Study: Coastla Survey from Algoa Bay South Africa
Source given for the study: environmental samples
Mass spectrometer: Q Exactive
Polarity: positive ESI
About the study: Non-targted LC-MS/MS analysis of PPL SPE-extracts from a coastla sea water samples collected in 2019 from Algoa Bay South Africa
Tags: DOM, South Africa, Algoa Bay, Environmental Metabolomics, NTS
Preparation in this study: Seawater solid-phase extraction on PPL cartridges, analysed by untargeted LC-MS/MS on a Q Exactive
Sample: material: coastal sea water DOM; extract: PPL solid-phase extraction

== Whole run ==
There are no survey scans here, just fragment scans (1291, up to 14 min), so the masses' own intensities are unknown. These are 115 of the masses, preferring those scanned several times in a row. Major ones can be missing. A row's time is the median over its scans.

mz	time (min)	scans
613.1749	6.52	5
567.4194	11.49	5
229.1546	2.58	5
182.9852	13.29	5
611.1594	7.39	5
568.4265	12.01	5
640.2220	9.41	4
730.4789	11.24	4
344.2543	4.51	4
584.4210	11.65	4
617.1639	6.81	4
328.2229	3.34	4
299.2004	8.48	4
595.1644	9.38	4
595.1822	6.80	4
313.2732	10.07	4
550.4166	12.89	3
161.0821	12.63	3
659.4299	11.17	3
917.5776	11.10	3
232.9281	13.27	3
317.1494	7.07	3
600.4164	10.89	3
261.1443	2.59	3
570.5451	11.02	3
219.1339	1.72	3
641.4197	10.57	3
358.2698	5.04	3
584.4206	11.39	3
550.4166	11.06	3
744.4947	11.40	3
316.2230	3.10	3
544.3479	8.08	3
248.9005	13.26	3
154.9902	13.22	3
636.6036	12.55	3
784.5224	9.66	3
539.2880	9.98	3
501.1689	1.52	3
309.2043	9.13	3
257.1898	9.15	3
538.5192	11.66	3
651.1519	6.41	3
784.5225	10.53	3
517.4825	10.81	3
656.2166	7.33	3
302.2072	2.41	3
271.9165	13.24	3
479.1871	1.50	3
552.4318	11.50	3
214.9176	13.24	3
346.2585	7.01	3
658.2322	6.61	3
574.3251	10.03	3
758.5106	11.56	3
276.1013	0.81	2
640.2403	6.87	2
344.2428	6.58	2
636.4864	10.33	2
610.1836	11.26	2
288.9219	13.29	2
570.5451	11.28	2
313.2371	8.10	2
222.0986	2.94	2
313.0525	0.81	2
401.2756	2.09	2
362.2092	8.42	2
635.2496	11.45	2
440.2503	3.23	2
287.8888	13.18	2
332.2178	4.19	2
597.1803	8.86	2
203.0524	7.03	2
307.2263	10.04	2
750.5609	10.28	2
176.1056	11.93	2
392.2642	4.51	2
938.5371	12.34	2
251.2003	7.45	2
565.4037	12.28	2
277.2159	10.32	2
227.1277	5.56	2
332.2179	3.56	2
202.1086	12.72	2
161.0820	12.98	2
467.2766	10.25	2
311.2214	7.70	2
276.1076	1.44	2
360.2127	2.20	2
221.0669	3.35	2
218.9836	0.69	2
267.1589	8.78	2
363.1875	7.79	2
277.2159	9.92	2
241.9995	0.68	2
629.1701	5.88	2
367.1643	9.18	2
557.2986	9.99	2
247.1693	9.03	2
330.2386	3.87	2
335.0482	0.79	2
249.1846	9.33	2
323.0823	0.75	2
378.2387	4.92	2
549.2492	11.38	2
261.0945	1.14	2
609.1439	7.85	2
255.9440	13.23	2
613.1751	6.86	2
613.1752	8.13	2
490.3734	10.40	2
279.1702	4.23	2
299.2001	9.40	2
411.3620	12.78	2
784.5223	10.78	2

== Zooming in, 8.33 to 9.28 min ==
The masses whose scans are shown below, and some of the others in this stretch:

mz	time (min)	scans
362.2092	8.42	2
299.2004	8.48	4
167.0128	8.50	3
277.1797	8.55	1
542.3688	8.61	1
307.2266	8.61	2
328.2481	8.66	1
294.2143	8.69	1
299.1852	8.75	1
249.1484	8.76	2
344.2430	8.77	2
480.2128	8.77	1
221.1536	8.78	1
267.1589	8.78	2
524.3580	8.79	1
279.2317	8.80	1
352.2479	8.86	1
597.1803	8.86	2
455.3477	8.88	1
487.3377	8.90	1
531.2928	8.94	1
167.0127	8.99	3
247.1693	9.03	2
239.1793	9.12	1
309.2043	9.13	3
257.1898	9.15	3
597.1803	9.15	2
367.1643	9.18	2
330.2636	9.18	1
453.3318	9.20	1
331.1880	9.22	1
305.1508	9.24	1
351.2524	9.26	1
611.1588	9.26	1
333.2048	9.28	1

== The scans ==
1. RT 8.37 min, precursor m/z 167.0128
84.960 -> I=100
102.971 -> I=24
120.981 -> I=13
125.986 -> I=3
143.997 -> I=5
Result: Likely inorganic or metal-containing ion. Estimated probability 0.80.

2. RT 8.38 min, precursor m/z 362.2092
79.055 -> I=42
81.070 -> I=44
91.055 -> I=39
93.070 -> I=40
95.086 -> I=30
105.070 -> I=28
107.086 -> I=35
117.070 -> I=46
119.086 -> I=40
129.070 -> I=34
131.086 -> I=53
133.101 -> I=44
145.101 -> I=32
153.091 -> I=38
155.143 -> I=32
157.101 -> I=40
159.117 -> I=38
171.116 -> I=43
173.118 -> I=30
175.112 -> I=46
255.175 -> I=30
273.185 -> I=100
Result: By mass alone: 133.101 C10H13+, 131.086 C10H11+, 119.086 C9H11+, 117.070 C9H9+, 81.070 C6H9+. Ranked ion formulas (unconfirmed): C17H33NO5P+, score 0.54. Top candidate: [M+H]+ of C17H32NO5P.

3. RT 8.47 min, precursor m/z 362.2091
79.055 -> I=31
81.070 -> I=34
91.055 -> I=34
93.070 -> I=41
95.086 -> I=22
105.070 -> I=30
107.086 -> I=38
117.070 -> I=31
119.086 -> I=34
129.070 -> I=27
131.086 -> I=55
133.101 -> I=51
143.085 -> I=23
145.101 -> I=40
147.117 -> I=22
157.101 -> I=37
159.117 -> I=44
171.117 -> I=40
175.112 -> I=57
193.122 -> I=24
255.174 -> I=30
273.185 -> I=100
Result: By mass alone: 159.117 C12H15+, 145.101 C11H13+, 133.101 C10H13+, 131.086 C10H11+, 93.070 C7H9+.

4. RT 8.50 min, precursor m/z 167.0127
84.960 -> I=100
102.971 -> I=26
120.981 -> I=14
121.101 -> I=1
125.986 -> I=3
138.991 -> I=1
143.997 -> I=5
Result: Likely inorganic or metal-containing ion. Estimated probability 0.80.

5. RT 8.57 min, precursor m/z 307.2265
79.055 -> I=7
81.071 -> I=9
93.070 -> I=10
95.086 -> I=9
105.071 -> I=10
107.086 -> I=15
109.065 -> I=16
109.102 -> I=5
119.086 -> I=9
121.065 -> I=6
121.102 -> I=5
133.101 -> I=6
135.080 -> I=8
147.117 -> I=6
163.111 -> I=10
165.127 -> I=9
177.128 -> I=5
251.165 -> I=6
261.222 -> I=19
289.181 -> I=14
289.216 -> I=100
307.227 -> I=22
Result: Precursor loses H2O to 289.216, CH2O2 to 261.222. Assigned ions: 261.222 C18H29O+, 163.111 C11H15O+, 109.065 C7H9O+, 107.086 C8H11+, 105.071 C8H9+, 93.070 C7H9+. Ion formula C19H31O3+; adduct and structure open.

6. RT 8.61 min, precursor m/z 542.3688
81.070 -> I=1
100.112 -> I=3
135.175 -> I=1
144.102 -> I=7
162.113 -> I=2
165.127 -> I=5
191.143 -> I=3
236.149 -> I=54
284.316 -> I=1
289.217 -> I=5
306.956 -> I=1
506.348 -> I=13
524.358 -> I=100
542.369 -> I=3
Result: Best ion formula, uncertain: C29H52NO8+. Estimated probability 0.63.

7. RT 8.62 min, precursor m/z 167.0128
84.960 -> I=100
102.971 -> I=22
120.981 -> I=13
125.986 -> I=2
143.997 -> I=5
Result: Likely inorganic or metal-containing ion. Estimated probability 0.80.

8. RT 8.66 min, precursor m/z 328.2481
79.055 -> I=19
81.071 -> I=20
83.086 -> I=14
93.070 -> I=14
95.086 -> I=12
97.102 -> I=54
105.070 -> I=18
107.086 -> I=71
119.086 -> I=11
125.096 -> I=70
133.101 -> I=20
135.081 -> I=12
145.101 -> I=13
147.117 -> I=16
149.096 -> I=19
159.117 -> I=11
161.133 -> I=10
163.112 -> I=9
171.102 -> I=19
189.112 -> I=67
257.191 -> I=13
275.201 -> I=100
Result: Assigned product ions: 275.201 C18H27O2+, 107.086 C8H11+. C18H34NO4+; most likely C18H30O4 as [M+NH4]+. No structure assigned. Estimated probability 0.96.

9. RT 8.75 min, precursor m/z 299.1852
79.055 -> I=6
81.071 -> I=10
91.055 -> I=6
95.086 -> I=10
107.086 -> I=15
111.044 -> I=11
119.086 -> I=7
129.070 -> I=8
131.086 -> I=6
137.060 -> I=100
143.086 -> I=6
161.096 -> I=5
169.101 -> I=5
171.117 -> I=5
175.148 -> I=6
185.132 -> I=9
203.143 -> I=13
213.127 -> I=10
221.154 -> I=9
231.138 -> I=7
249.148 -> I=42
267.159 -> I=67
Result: Fragment formulas: 267.159 C15H23O4+, 249.148 C15H21O3+, 203.143 C14H19O+, 137.060 C8H9O2+, 111.044 C6H7O2+, 107.086 C8H11+. C16H27O5+; most likely C16H26O5 as [M+H]+. No structure assigned. Estimated probability 0.96.
Candidates for C16H26O5 [M+H]+, with the chance of each: 9-(2-methoxy-3,4-dimethyl-5-oxofuran-2-yl)nonanoic acid, COC1(CCCCCCCCC(=O)O)OC(=O)C(C)=C1C (in silico), p=0.13; other, p=0.87

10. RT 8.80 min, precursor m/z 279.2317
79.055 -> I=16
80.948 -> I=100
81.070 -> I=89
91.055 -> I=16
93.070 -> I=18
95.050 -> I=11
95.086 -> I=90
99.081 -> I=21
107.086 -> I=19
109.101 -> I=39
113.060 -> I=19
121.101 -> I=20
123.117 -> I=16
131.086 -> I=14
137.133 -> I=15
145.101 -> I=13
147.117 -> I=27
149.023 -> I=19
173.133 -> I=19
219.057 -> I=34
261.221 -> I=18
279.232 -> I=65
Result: Precursor loses H2O to 261.221. Ion formula C18H31O2+; adduct and structure open. Estimated probability 1.00. Class: Fatty Acyls.

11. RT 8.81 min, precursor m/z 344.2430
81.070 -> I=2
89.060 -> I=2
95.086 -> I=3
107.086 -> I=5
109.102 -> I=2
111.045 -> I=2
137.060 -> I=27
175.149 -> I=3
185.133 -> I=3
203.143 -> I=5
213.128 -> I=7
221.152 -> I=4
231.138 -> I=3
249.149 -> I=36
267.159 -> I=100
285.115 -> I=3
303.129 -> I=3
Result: C18H34NO5+; most likely C18H30O5 as [M+NH4]+. No structure assigned. Estimated probability 0.85.

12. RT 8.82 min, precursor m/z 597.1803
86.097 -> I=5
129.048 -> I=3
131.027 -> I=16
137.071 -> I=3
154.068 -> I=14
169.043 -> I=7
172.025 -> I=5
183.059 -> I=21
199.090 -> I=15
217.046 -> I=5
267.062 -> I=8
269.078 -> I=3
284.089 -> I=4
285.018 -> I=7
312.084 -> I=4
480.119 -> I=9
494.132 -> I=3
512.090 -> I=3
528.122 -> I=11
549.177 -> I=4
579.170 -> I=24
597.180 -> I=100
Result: Precursor loses CH4S to 549.177. By mass alone: 172.025 C6H6NO5+, 137.071 C7H9N2O+, 86.097 C5H12N+. Commonly read as 86.097 (leucine or isoleucine immonium), though other structures fit. Ranked ion formulas (unconfirmed): C32H29N4O6S+, score 0.18.

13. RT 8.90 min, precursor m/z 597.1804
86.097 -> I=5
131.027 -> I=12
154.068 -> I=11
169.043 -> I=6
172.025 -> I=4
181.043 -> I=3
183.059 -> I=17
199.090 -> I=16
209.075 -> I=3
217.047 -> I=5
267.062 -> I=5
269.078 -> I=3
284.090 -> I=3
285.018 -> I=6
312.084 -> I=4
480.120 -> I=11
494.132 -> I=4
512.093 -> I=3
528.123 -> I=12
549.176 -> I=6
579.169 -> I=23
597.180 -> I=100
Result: By mass alone: 86.097 C5H12N+. Commonly read as 86.097 (leucine or isoleucine immonium), though other structures fit.

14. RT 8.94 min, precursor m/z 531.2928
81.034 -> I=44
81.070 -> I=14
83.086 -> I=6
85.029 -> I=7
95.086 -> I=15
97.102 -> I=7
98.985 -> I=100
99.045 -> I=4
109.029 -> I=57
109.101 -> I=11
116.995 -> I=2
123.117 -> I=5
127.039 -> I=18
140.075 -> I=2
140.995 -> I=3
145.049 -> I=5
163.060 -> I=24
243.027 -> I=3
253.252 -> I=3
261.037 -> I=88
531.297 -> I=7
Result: By mass alone: 127.039 C6H7O3+, 109.029 C6H5O2+, 95.086 C7H11+, 81.070 C6H9+, 81.034 C5H5O+. Ranked ion formulas (unconfirmed): C23H48O11P+, score 0.37; C28H44NaO8+, score 0.17.

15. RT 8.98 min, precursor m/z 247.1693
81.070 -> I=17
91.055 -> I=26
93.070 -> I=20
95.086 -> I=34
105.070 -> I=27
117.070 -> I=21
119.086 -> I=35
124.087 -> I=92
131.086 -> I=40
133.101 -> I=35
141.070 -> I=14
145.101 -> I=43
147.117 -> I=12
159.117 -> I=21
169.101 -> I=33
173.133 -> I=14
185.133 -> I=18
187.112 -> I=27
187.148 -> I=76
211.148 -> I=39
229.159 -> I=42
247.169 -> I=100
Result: Precursor loses H2O to 229.159, 2 H2O to 211.148, C2H4O2 to 187.148. Assigned product ions: 229.159 C16H21O+, 187.148 C14H19+, 145.101 C11H13+, 131.086 C10H11+. Ion formula C16H23O2+; adduct and structure open. Estimated probability 1.00.

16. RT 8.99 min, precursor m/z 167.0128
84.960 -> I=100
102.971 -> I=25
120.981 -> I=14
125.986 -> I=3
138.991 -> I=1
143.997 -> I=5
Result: Likely inorganic or metal-containing ion. Estimated probability 0.80.

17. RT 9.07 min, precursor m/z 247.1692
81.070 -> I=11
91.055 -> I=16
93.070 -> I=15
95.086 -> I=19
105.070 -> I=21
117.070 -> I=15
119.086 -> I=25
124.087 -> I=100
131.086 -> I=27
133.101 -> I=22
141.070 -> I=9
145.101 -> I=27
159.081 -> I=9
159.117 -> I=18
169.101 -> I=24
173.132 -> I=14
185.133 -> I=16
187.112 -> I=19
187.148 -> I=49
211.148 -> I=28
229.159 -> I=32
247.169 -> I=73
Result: Precursor loses H2O to 229.159, 2 H2O to 211.148, C2H4O2 to 187.148. Fragments: 229.159 C16H21O+, 211.148 C16H19+, 187.148 C14H19+. Ion formula C16H23O2+; adduct and structure open. Estimated probability 1.00.

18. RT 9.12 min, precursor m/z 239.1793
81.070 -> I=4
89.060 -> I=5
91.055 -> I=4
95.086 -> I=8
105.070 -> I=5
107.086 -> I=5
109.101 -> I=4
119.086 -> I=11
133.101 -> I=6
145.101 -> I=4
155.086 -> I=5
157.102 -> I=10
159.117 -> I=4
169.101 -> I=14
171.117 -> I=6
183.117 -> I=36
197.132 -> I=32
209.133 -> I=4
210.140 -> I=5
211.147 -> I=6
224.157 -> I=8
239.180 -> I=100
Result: Precursor loses C2H4 to 211.147, C3H6 to 197.132, C4H8 to 183.117, C5H8 to 171.117. Assigned product ions: 197.132 C15H17+, 183.117 C14H15+, 169.101 C13H13+. Best ion formula, uncertain: C18H23+. Estimated probability 0.77.

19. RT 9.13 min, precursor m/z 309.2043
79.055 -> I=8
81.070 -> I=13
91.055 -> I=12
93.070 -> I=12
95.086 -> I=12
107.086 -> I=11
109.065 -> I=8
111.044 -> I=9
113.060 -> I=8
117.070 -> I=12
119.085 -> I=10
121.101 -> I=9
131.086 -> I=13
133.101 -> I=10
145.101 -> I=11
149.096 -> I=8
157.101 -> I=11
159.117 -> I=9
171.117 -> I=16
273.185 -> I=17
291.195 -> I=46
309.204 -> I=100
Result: Precursor loses H2O to 291.195, 2 H2O to 273.185. By mass alone: 131.086 C10H11+, 117.070 C9H9+, 93.070 C7H9+, 91.055 C7H7+, 81.070 C6H9+. Commonly read as 91.055 (benzyl or tropylium), though other structures fit.

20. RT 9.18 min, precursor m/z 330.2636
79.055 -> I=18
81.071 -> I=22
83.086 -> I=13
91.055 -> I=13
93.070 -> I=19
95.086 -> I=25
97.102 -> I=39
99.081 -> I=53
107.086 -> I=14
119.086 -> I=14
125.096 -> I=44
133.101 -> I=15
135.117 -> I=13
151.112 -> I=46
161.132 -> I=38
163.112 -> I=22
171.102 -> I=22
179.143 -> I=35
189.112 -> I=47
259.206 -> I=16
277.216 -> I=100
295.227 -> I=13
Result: Ion formula C18H36NO4+; adduct and structure open. Estimated probability 0.94.

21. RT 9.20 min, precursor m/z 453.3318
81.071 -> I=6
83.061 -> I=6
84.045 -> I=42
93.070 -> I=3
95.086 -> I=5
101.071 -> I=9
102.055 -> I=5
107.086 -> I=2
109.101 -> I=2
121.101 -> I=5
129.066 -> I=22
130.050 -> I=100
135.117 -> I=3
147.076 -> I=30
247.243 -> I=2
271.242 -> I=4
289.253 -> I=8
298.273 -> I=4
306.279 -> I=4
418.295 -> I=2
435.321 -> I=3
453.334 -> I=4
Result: Fragment formulas: 147.076 C5H11N2O3+, 130.050 C5H8NO3+, 84.045 C4H6NO+. C25H45N2O5+; most likely C25H44N2O5 as [M+H]+. No structure assigned. Estimated probability 0.83. Class: Carboxylic acids and derivatives.

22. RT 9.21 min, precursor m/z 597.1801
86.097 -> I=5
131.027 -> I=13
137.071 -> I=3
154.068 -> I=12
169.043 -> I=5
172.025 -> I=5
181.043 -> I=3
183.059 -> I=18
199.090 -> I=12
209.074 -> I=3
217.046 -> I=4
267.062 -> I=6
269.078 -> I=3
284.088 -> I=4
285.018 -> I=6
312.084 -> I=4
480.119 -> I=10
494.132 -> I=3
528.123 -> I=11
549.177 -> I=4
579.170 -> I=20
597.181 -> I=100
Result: Precursor loses H2O to 579.170, CH4S to 549.177. By mass alone: 172.025 C6H6NO5+, 137.071 C7H9N2O+, 86.097 C5H12N+. Commonly read as 86.097 (leucine or isoleucine immonium), though other structures fit. Ranked ion formulas (unconfirmed): C32H29N4O6S+, score 0.35.

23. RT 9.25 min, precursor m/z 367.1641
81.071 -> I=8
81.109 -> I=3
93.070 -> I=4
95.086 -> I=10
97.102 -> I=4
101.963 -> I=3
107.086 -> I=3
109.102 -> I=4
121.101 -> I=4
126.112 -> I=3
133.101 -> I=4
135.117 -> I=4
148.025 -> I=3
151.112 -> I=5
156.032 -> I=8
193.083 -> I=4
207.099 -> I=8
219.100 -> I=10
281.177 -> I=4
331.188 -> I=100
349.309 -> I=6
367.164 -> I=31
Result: Precursor loses HCl to 331.188. C18H29ClNaO4+; most likely C18H29ClO4 as [M+Na]+. No structure assigned. A better scan would help confirm this. Estimated probability 0.79.

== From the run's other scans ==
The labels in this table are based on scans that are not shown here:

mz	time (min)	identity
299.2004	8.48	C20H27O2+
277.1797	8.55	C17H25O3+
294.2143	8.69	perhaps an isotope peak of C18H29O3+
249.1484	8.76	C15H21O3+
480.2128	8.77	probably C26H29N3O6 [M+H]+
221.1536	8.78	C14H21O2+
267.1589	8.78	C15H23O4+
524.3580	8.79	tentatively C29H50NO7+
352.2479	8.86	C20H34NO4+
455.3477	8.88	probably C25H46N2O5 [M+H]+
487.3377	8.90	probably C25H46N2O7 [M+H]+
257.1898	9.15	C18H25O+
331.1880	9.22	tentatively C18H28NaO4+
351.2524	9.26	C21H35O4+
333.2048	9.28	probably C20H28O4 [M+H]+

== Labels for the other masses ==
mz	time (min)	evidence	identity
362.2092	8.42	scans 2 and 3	unlabelled
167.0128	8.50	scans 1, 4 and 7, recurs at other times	probably an inorganic or metal-containing ion (perhaps background, or a peak's tail)
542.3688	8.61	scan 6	tentatively C29H52NO8+
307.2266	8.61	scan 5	probably C19H31O3+
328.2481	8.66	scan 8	probably C18H30O4 [M+NH4]+
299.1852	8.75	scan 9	probably C16H26O5 [M+H]+
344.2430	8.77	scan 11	probably C18H30O5 [M+NH4]+
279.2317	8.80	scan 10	C18H31O2+
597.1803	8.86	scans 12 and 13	unlabelled
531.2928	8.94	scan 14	unlabelled
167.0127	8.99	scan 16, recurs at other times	probably an inorganic or metal-containing ion (perhaps background, or a peak's tail)
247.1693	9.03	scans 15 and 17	C16H23O2+
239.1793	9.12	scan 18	tentatively C18H23+
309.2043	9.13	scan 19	unlabelled
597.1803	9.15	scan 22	unlabelled
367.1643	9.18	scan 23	probably C18H29ClO4 [M+Na]+
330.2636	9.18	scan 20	C18H36NO4+
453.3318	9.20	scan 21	probably C25H44N2O5 [M+H]+
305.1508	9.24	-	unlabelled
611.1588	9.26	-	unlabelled